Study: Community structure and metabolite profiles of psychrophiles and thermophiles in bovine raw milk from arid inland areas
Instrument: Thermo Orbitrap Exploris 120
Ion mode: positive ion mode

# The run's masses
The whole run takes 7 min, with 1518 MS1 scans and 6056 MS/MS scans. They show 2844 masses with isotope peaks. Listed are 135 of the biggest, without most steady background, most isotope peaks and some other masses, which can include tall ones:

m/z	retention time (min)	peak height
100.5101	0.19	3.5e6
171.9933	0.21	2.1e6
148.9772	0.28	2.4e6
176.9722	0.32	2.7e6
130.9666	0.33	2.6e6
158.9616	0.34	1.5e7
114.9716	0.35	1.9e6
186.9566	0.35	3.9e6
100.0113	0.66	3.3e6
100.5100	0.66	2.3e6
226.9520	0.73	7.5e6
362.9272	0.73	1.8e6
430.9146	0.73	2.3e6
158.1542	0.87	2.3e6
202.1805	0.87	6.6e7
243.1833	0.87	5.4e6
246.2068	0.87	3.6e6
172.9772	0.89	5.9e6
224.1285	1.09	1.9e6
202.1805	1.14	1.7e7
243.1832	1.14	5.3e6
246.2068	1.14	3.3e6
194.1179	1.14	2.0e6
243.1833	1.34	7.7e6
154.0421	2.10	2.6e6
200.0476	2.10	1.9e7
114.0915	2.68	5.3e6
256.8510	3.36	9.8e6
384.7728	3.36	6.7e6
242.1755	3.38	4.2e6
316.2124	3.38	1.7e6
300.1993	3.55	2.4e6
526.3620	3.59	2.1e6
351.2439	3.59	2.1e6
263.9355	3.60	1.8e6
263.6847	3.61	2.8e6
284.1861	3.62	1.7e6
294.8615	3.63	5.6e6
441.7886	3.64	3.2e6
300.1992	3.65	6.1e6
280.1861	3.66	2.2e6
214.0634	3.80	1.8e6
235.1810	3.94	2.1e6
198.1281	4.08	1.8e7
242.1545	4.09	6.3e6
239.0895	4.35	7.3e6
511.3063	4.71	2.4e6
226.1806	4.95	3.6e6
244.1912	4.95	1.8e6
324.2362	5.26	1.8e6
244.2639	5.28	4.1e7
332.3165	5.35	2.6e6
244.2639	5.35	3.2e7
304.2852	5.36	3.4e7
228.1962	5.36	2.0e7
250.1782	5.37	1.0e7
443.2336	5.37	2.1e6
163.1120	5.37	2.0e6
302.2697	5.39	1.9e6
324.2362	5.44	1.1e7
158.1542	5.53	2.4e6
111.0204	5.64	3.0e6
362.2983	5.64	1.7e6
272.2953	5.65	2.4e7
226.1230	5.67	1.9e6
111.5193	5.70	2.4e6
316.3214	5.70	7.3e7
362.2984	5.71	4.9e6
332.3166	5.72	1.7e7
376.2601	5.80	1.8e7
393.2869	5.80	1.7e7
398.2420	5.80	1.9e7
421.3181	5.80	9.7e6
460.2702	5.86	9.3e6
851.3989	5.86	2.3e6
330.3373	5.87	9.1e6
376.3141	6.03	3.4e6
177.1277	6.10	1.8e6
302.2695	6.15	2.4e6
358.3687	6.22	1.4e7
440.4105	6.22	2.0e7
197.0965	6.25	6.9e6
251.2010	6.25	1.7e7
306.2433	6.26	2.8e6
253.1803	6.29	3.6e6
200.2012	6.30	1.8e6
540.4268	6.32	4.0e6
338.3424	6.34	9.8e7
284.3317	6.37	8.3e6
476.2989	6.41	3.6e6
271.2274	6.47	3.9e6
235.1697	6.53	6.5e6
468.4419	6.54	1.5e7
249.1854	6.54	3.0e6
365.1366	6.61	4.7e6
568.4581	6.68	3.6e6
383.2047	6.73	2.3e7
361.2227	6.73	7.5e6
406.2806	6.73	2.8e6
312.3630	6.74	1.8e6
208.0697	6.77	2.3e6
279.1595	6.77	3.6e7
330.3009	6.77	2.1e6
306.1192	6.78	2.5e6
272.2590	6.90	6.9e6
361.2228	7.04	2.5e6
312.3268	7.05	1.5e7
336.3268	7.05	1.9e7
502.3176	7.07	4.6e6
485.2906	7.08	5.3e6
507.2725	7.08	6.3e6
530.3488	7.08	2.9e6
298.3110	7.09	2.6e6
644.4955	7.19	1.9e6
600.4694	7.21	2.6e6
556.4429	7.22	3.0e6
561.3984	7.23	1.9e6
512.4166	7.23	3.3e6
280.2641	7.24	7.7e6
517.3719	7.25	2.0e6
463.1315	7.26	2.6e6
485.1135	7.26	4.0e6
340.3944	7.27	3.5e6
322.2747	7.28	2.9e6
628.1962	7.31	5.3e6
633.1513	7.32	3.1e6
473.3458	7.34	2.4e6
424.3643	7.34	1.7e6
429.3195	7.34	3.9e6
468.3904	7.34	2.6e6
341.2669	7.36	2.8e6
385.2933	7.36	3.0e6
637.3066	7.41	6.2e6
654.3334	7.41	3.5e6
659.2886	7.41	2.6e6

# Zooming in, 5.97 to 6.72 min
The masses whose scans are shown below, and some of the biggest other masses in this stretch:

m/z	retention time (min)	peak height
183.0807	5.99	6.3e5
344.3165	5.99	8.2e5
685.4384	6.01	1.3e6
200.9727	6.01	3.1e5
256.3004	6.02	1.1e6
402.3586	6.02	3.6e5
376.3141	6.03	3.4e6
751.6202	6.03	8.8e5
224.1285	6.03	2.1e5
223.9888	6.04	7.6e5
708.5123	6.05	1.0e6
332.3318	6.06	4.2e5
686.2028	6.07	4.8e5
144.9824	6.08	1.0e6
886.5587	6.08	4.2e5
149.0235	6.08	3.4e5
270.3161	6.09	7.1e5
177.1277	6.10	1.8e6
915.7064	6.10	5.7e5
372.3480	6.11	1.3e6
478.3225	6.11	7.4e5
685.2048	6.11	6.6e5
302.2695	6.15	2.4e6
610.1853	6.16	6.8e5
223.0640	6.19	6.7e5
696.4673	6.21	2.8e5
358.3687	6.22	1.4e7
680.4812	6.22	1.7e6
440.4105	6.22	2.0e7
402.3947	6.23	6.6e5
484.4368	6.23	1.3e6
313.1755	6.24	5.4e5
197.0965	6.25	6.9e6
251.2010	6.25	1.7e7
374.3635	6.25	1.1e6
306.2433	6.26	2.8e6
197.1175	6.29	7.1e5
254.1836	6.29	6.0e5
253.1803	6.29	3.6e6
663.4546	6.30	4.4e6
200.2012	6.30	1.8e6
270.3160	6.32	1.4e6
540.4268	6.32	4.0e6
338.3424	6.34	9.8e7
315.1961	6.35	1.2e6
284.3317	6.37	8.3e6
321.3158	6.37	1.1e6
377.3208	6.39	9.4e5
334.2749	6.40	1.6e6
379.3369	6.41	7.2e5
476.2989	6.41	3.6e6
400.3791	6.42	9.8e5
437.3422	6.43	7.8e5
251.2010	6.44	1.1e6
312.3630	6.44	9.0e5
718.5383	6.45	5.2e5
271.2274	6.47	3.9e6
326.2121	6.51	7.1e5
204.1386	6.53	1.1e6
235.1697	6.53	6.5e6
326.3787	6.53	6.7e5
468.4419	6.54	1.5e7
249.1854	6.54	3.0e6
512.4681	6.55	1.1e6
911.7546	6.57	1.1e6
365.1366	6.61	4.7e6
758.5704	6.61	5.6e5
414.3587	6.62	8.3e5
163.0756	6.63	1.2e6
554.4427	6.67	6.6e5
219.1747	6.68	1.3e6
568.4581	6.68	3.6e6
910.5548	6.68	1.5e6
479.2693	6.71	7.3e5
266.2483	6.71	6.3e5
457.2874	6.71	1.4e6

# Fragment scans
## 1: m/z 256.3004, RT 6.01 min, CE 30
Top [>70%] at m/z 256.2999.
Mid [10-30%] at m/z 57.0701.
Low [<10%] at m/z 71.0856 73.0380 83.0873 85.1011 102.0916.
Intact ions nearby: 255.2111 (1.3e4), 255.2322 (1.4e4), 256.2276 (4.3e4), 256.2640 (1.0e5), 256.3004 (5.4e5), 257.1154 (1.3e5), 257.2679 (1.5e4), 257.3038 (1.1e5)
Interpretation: Composition C17H38N+; not identified further.
Peaks: 57.0701 = C4H9+; 71.0856 = C5H11+; 85.1011 = C6H13+; 256.2999 = C17H38N+ (precursor)

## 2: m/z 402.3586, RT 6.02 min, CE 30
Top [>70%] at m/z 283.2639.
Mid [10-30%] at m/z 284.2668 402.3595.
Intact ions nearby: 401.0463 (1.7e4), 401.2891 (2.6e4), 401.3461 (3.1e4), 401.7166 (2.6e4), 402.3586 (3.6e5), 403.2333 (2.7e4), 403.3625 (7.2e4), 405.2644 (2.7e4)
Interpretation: Composition C23H48NO4+; not identified further.
Peaks: 283.2639 = C18H35O2+; 402.3595 = C23H48NO4+ (precursor)

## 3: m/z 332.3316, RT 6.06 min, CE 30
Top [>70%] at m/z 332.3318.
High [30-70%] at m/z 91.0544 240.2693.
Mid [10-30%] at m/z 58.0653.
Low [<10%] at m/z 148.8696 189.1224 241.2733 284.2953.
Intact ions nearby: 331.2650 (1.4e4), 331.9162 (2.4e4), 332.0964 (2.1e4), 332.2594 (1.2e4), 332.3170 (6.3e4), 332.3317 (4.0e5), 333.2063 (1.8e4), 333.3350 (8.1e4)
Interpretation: Benzyl-dimethyl-tetradecylammonium, CCCCCCCCCCCCCC[N+](C)(C)Cc1ccccc1 or a close isomer (C23H42N, [M]+).
Peaks: 58.0653 = C3H8N+; 91.0544 = C7H7+; 240.2693 = C16H34N+ (loss of C7H8); 332.3318 = C23H42N+ (precursor)

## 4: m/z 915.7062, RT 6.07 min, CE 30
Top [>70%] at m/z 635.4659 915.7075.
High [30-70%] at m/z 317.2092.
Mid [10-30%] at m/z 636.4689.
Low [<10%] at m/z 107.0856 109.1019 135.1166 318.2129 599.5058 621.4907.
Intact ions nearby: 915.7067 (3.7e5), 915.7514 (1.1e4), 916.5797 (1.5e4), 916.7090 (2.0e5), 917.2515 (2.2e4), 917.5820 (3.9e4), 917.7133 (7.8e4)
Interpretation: Best ion formula, uncertain: C57H96NaO7+.
Peaks: 109.1019 = C8H13+; 317.2092 = C18H30NaO3+; 599.5058 = C39H67O4+; 621.4907 = C41H65O4+; 635.4659 = C39H64NaO5+; 915.7075 = C57H96NaO7+ (precursor)

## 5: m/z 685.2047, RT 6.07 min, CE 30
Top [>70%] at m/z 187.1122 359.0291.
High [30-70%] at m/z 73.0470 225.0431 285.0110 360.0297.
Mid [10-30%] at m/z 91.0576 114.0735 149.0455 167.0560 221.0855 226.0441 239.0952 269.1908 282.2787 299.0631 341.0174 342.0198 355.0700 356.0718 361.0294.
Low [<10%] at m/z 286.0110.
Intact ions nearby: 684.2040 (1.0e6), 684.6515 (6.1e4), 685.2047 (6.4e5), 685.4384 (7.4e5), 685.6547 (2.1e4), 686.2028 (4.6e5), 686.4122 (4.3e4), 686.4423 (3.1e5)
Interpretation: Reads as siloxane background ion. The spectrum may be mixed.

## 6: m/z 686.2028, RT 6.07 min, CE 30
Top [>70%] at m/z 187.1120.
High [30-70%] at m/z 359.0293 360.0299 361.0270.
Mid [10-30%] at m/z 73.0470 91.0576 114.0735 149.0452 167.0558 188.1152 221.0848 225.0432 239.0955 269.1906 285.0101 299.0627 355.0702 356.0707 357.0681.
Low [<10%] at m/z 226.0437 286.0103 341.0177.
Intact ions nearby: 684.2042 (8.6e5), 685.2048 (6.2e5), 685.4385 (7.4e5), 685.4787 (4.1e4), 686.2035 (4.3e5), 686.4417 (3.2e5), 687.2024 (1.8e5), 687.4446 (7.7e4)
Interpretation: Reads as siloxane background ion. The spectrum may be mixed.

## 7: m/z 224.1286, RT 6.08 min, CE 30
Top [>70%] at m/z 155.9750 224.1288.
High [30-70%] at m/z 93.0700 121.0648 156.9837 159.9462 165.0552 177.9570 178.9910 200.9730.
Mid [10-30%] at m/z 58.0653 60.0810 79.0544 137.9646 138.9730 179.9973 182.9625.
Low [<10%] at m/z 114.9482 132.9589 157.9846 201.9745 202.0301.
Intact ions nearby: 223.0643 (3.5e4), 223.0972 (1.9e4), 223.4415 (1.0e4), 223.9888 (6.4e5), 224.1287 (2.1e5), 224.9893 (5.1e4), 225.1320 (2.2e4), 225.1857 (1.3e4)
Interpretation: Best ion formula, uncertain: C12H18NO3+. Much of the strong signal is not assigned to this ion. The spectrum may be mixed.

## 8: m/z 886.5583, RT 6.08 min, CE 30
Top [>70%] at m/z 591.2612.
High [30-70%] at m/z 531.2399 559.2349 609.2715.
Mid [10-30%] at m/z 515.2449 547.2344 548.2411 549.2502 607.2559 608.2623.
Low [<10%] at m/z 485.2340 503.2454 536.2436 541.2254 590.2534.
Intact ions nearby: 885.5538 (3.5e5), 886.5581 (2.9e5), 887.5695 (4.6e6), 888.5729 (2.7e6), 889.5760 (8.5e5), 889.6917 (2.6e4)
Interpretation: Tentatively Pheophytin-b, C=Cc1c(C)c2cc3nc(c4c5[nH]c(cc6nc(cc1[nH]2)C(C=O)=C6CC)c(C)c5C(=O)C4C(=O)OC)C(CCC(=O)OCC=C(C)CCCC(C)CCCC(C)CCCC(C)C)C3C or a related isomer (C55H72N4O6, [M+H]+). Class: Tetrapyrroles and derivatives. What was isolated is the M+1 isotope of that ion.

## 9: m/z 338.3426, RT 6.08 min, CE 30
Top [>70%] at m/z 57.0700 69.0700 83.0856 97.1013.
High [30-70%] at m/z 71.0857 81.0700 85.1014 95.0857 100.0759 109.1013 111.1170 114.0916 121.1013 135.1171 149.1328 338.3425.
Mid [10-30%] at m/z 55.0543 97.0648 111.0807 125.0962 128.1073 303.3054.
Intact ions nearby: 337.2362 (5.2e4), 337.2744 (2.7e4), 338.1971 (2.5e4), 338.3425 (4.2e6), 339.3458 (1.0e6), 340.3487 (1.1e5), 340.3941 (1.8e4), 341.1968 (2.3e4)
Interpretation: C22H44NO+; most likely C22H43NO as [M+H]+. No structure assigned. Class: Fatty Acyls.
Peaks: 55.0543 = C4H7+; 57.0700 = C4H9+; 69.0700 = C5H9+; 71.0857 = C5H11+; 81.0700 = C6H9+; 83.0856 = C6H11+; 85.1014 = C6H13+; 95.0857 = C7H11+; 97.0648 = C6H9O+; 97.1013 = C7H13+; 100.0759 = C5H10NO+; 109.1013 = C8H13+; 111.0807 = C7H11O+; 111.1170 = C8H15+; 114.0916 = C6H12NO+; 121.1013 = C9H13+; 125.0962 = C8H13O+; 128.1073 = C7H14NO+; 135.1171 = C10H15+; 149.1328 = C11H17+; 303.3054 = C22H39+ (loss of H2O + NH3); 338.3425 = C22H44NO+ (precursor)

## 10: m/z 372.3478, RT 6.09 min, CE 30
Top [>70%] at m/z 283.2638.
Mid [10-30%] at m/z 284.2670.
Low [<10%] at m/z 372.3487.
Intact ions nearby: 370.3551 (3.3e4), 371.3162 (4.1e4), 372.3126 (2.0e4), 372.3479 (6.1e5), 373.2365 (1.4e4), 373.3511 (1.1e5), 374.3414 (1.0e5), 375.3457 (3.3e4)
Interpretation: Likely 2-hexadecanoyloxyethyl-(2-hydroxyethyl)-dimethylazanium, CCCCCCCCCCCCCCCC(=O)OCC[N+](C)(C)CCO or a close isomer (C22H46NO3, [M]+).
Peaks: 283.2638 = C18H35O2+ (loss of C4H11NO); 372.3487 = C22H46NO3+ (precursor)

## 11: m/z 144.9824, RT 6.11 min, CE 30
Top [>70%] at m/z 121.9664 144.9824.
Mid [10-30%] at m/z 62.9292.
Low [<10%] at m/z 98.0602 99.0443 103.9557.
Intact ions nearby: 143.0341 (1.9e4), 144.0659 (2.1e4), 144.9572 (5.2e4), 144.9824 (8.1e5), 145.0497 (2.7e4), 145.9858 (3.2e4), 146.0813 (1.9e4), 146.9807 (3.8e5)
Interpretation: Reads as inorganic or metal-containing ion.

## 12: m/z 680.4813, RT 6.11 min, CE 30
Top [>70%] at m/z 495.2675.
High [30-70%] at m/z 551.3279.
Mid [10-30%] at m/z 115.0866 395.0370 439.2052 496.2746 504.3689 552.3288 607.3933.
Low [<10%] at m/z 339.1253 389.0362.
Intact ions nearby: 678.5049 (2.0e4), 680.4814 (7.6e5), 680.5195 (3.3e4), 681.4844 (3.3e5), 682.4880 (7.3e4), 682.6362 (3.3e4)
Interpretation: [M+NH4]+ of C42H63O4P; best candidate, uncertain: Tris(2,4-di-tert-butylphenyl)phosphate, CC(C)(C)c1ccc(OP(=O)(Oc2ccc(C(C)(C)C)cc2C(C)(C)C)Oc2ccc(C(C)(C)C)cc2C(C)(C)C)c(C(C)(C)C)c1. Class: Organic phosphoric acids and derivatives.
Chance of each structure for C42H63O4P [M+NH4]+: Tris(2,4-di-tert-butylphenyl)phosphate, CC(C)(C)c1ccc(OP(=O)(Oc2ccc(C(C)(C)C)cc2C(C)(C)C)Oc2ccc(C(C)(C)C)cc2C(C)(C)C)c(C(C)(C)C)c1: 0.61; not listed: 0.39
Peaks: 439.2052 = C26H32O4P+; 495.2675 = C30H40O4P+; 496.2746 = C30H41O4P+•; 551.3279 = C34H48O4P+; 607.3933 = C38H56O4P+ (loss of C4H11N)

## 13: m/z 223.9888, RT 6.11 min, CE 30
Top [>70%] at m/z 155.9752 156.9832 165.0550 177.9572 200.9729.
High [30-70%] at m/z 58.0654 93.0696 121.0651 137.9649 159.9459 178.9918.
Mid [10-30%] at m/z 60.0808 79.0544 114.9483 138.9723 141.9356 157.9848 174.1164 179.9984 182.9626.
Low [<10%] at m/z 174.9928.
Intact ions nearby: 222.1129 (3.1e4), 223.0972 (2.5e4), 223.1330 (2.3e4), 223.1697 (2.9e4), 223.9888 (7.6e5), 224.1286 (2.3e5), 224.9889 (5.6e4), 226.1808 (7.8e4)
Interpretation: Reads as inorganic or metal-containing ion. This scan alone may not settle the call.

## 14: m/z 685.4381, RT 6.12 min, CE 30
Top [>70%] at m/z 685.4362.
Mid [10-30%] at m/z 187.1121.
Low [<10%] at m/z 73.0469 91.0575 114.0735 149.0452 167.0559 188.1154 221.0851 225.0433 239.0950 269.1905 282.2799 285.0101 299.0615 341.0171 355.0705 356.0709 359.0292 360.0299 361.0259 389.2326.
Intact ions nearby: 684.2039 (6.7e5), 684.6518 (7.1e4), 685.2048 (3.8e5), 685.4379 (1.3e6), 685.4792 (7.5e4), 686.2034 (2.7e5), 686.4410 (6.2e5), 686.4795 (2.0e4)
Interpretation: Reads as siloxane background ion.

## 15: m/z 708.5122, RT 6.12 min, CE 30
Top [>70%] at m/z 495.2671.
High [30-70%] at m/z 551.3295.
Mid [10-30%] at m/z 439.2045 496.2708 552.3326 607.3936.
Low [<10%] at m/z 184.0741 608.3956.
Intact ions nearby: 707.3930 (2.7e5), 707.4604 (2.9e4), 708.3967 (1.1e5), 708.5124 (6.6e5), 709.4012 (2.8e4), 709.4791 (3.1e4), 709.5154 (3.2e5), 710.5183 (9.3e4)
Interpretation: Tentative formulas, best first: C44H71NO4P+, score 0.21.

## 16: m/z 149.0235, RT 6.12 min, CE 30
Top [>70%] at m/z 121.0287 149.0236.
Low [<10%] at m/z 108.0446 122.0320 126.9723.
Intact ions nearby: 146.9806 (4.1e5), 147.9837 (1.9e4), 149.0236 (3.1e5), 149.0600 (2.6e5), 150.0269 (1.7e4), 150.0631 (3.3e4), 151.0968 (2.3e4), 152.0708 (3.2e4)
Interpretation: Best ion formula, uncertain: C8H5O3+. May be an in-source fragment.
Peaks: 121.0287 = C7H5O2+ (loss of CO); 149.0236 = C8H5O3+ (precursor)

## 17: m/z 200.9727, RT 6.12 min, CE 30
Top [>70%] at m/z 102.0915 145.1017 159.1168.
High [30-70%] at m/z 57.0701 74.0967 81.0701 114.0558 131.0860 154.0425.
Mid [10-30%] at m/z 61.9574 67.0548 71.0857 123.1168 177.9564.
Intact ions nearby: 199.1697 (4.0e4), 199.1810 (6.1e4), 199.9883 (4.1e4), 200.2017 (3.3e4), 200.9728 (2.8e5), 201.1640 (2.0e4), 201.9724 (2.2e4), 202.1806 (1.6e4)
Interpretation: No annotation.

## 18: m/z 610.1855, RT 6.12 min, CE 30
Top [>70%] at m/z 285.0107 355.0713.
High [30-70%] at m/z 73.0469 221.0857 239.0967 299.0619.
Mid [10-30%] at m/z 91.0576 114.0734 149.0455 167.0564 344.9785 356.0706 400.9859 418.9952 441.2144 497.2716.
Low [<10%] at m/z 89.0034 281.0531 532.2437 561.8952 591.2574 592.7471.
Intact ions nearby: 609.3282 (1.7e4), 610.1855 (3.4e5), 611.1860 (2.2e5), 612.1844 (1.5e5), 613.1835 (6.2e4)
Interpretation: Reads as siloxane background ion.

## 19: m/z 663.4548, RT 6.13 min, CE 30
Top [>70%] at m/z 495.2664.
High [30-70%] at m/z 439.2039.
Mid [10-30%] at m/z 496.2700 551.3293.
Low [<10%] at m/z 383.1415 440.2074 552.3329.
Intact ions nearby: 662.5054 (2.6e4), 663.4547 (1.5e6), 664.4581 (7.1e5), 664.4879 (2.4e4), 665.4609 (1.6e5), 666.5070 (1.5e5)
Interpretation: [M+H]+ of C42H63O4P, probably Tris(2,4-di-tert-butylphenyl)phosphate, CC(C)(C)c1ccc(OP(=O)(Oc2ccc(C(C)(C)C)cc2C(C)(C)C)Oc2ccc(C(C)(C)C)cc2C(C)(C)C)c(C(C)(C)C)c1. Class: Organic phosphoric acids and derivatives.
Chance of each structure for C42H63O4P [M+H]+: Tris(2,4-di-tert-butylphenyl)phosphate, CC(C)(C)c1ccc(OP(=O)(Oc2ccc(C(C)(C)C)cc2C(C)(C)C)Oc2ccc(C(C)(C)C)cc2C(C)(C)C)c(C(C)(C)C)c1: 0.83; not listed: 0.17
Peaks: 383.1415 = C22H24O4P+; 439.2039 = C26H32O4P+; 495.2664 = C30H40O4P+; 551.3293 = C34H48O4P+

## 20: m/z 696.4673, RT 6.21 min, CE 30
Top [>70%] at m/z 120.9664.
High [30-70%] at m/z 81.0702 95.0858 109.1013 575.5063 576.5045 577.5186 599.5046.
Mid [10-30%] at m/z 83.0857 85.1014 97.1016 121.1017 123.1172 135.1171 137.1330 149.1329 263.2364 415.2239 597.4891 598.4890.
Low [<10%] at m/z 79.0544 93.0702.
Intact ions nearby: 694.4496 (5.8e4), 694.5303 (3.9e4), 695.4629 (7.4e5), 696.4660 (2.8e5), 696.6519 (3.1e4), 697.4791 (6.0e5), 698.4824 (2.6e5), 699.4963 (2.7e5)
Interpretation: Composition C37H69NaO8P+; not identified further. What was isolated is the M+1 isotope of that ion.

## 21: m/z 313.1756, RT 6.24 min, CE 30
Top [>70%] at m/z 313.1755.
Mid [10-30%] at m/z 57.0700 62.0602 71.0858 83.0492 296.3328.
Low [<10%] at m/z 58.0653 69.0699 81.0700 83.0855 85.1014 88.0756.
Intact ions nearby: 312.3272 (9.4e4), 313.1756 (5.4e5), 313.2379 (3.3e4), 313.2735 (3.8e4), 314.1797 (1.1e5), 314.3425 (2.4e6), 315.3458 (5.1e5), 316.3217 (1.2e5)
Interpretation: Unknown.

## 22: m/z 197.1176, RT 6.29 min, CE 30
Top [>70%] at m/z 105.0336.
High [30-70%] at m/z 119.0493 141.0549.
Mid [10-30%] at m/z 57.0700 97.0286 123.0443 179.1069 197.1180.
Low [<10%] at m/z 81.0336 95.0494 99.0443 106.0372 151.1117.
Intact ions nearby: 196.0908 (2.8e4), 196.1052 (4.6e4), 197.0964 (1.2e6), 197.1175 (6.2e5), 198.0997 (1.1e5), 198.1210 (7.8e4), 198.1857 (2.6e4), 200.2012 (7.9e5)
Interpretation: C11H17O3+; most likely C11H16O3 as [M+H]+. No structure assigned. The spectrum may be mixed.
Peaks: 57.0700 = C4H9+; 95.0494 = C6H7O+; 97.0286 = C5H5O2+; 99.0443 = C5H7O2+ (loss of C6H10O); 105.0336 = C7H5O+; 119.0493 = C8H7O+; 123.0443 = C7H7O2+ (loss of C4H10O); 141.0549 = C7H9O3+ (loss of C4H8); 151.1117 = C10H15O+ (loss of CH2O2); 179.1069 = C11H15O2+ (loss of H2O); 197.1180 = C11H17O3+ (precursor)

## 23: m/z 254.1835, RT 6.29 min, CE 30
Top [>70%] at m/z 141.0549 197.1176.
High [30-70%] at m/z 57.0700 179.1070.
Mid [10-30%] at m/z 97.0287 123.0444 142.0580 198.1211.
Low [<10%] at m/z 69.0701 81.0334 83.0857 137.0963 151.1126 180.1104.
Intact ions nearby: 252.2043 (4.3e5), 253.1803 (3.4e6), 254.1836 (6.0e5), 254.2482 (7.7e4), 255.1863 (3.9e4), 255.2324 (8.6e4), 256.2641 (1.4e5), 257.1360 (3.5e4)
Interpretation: C15H25O3+; most likely C15H24O3 as [M+H]+. No structure assigned. What was isolated is the M+1 isotope of that ion.

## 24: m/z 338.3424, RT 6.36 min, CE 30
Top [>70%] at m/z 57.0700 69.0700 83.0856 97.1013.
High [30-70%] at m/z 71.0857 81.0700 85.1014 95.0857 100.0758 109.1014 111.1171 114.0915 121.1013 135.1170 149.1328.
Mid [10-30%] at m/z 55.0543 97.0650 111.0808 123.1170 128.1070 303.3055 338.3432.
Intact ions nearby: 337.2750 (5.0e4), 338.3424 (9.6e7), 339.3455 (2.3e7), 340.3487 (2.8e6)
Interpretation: C22H44NO+; most likely C22H43NO as [M+H]+. No structure assigned. Class: Fatty Acyls.
Peaks: 55.0543 = C4H7+; 57.0700 = C4H9+; 69.0700 = C5H9+; 71.0857 = C5H11+; 81.0700 = C6H9+; 83.0856 = C6H11+; 85.1014 = C6H13+; 95.0857 = C7H11+; 97.0650 = C6H9O+; 97.1013 = C7H13+; 100.0758 = C5H10NO+; 109.1014 = C8H13+; 111.0808 = C7H11O+; 111.1171 = C8H15+; 114.0915 = C6H12NO+; 121.1013 = C9H13+; 123.1170 = C9H15+; 128.1070 = C7H14NO+; 135.1170 = C10H15+; 149.1328 = C11H17+; 303.3055 = C22H39+ (loss of H2O + NH3); 338.3432 = C22H44NO+ (precursor)

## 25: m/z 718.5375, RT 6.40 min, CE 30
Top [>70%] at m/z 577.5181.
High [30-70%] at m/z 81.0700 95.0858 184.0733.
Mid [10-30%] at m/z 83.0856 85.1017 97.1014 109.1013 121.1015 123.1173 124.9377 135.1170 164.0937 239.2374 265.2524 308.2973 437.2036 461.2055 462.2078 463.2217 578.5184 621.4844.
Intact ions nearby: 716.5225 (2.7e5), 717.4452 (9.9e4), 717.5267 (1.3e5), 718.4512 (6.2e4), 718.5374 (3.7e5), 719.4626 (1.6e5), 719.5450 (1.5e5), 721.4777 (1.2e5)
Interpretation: Composition C39H77NO8P+; not identified further. Class: Glycerophospholipids.
Peaks: 81.0700 = C6H9+; 83.0856 = C6H11+; 85.1017 = C6H13+; 95.0858 = C7H11+; 97.1014 = C7H13+; 109.1013 = C8H13+; 121.1015 = C9H13+; 123.1173 = C9H15+; 135.1170 = C10H15+; 184.0733 = C5H15NO4P+; 239.2374 = C16H31O+; 265.2524 = C18H33O+

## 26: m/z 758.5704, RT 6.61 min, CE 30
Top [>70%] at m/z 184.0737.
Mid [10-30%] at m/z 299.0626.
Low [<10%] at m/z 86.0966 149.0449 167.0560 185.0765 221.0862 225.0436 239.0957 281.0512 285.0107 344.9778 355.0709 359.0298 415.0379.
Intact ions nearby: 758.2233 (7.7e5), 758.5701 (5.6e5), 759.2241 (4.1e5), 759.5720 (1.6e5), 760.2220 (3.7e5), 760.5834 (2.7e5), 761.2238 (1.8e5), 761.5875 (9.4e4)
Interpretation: C42H81NO8P+; most likely C42H80NO8P as [M+H]+. No structure assigned. Class: Glycerophospholipids. The spectrum may be mixed.
Peaks: 86.0966 = C5H12N+; 149.0449 = C5H9O5+; 184.0737 = C5H15NO4P+

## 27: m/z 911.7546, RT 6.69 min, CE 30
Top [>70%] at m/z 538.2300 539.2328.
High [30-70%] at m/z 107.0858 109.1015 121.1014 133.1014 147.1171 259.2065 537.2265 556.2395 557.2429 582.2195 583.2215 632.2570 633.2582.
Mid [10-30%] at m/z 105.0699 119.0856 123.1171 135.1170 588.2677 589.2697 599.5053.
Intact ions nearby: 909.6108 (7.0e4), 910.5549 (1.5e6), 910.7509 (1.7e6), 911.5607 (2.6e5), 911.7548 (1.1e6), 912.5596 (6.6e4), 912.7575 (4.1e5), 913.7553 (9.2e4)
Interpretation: Composition C57H100NO7+; not identified further. What was isolated is the M+1 isotope of that ion.

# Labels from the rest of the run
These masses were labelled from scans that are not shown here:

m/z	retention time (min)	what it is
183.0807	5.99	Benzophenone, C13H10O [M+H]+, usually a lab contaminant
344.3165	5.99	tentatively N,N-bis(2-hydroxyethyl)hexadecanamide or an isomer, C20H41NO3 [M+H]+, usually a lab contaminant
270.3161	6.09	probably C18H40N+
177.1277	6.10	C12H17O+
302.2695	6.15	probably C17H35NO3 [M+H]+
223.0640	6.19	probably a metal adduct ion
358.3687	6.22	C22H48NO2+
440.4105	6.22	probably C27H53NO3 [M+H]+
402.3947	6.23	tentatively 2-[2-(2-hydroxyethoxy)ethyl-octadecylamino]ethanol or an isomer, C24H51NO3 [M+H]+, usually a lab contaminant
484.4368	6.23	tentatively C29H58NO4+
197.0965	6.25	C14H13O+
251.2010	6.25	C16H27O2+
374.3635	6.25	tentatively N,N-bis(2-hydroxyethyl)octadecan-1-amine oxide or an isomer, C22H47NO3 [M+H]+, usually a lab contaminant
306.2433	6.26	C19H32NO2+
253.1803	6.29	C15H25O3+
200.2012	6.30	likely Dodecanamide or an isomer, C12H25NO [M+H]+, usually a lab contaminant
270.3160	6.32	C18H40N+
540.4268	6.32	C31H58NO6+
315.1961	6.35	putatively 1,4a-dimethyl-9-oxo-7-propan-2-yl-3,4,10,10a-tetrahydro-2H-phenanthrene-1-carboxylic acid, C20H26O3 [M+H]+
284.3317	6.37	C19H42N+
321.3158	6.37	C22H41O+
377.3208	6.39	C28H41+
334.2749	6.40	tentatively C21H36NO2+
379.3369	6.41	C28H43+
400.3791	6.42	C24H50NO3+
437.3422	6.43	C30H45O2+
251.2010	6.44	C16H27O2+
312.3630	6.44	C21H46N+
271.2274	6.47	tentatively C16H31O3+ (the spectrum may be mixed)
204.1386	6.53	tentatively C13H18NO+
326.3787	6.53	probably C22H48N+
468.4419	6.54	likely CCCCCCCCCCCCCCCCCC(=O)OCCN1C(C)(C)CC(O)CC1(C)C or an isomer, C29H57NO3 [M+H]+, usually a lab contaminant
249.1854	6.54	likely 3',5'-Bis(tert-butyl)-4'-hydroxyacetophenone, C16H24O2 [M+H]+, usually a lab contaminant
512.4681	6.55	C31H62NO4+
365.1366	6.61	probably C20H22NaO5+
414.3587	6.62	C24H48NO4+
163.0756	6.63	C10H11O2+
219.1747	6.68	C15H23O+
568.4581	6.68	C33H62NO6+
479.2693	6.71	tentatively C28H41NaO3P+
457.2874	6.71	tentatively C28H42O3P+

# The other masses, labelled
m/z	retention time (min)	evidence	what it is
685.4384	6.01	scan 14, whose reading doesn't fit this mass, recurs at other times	unknown (perhaps background, or a peak's tail)
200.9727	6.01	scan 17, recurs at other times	unknown (perhaps background, or a peak's tail)
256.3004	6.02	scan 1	C17H38N+
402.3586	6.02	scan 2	C23H48NO4+
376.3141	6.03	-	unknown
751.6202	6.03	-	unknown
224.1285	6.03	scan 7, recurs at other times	tentatively C12H18NO3+ (the spectrum may be mixed) (perhaps background, or a peak's tail)
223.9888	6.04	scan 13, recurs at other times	probably an inorganic or metal-containing ion (perhaps background, or a peak's tail)
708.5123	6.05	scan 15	unknown
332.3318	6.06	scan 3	Benzyl-dimethyl-tetradecylammonium or an isomer, C23H42N [M]+, usually a lab contaminant
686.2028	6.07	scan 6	probably a siloxane background ion
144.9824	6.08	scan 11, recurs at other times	probably an inorganic or metal-containing ion (perhaps background, or a peak's tail)
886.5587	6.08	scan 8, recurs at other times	perhaps an isotope peak of C55H73N4O6+ (perhaps background, or a peak's tail)
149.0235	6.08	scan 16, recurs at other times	tentatively C8H5O3+ (perhaps background, or a peak's tail)
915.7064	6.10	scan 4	tentatively C57H96NaO7+
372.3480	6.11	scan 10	likely 2-hexadecanoyloxyethyl-(2-hydroxyethyl)-dimethylazanium or an isomer, C22H46NO3 [M]+
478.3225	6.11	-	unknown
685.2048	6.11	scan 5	probably a siloxane background ion
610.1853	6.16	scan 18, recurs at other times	probably a siloxane background ion (perhaps background, or a peak's tail)
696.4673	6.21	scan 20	perhaps an isotope peak of C37H69NaO8P+
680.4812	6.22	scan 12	tentatively Tris(2,4-di-tert-butylphenyl)phosphate, C42H63O4P [M+NH4]+, usually a lab contaminant
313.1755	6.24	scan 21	unknown
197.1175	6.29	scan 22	probably C11H16O3 [M+H]+ (the spectrum may be mixed)
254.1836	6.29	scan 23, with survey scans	probably an isotope peak of 253.1803
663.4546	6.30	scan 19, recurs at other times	likely Tris(2,4-di-tert-butylphenyl)phosphate, C42H63O4P [M+H]+, usually a lab contaminant (perhaps background, or a peak's tail)
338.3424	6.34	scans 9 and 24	probably C22H43NO [M+H]+
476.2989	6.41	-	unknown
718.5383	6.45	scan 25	C39H77NO8P+
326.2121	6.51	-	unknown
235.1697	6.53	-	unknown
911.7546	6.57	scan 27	perhaps an isotope peak of C57H100NO7+
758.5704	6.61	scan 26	probably C42H80NO8P [M+H]+ (the spectrum may be mixed)
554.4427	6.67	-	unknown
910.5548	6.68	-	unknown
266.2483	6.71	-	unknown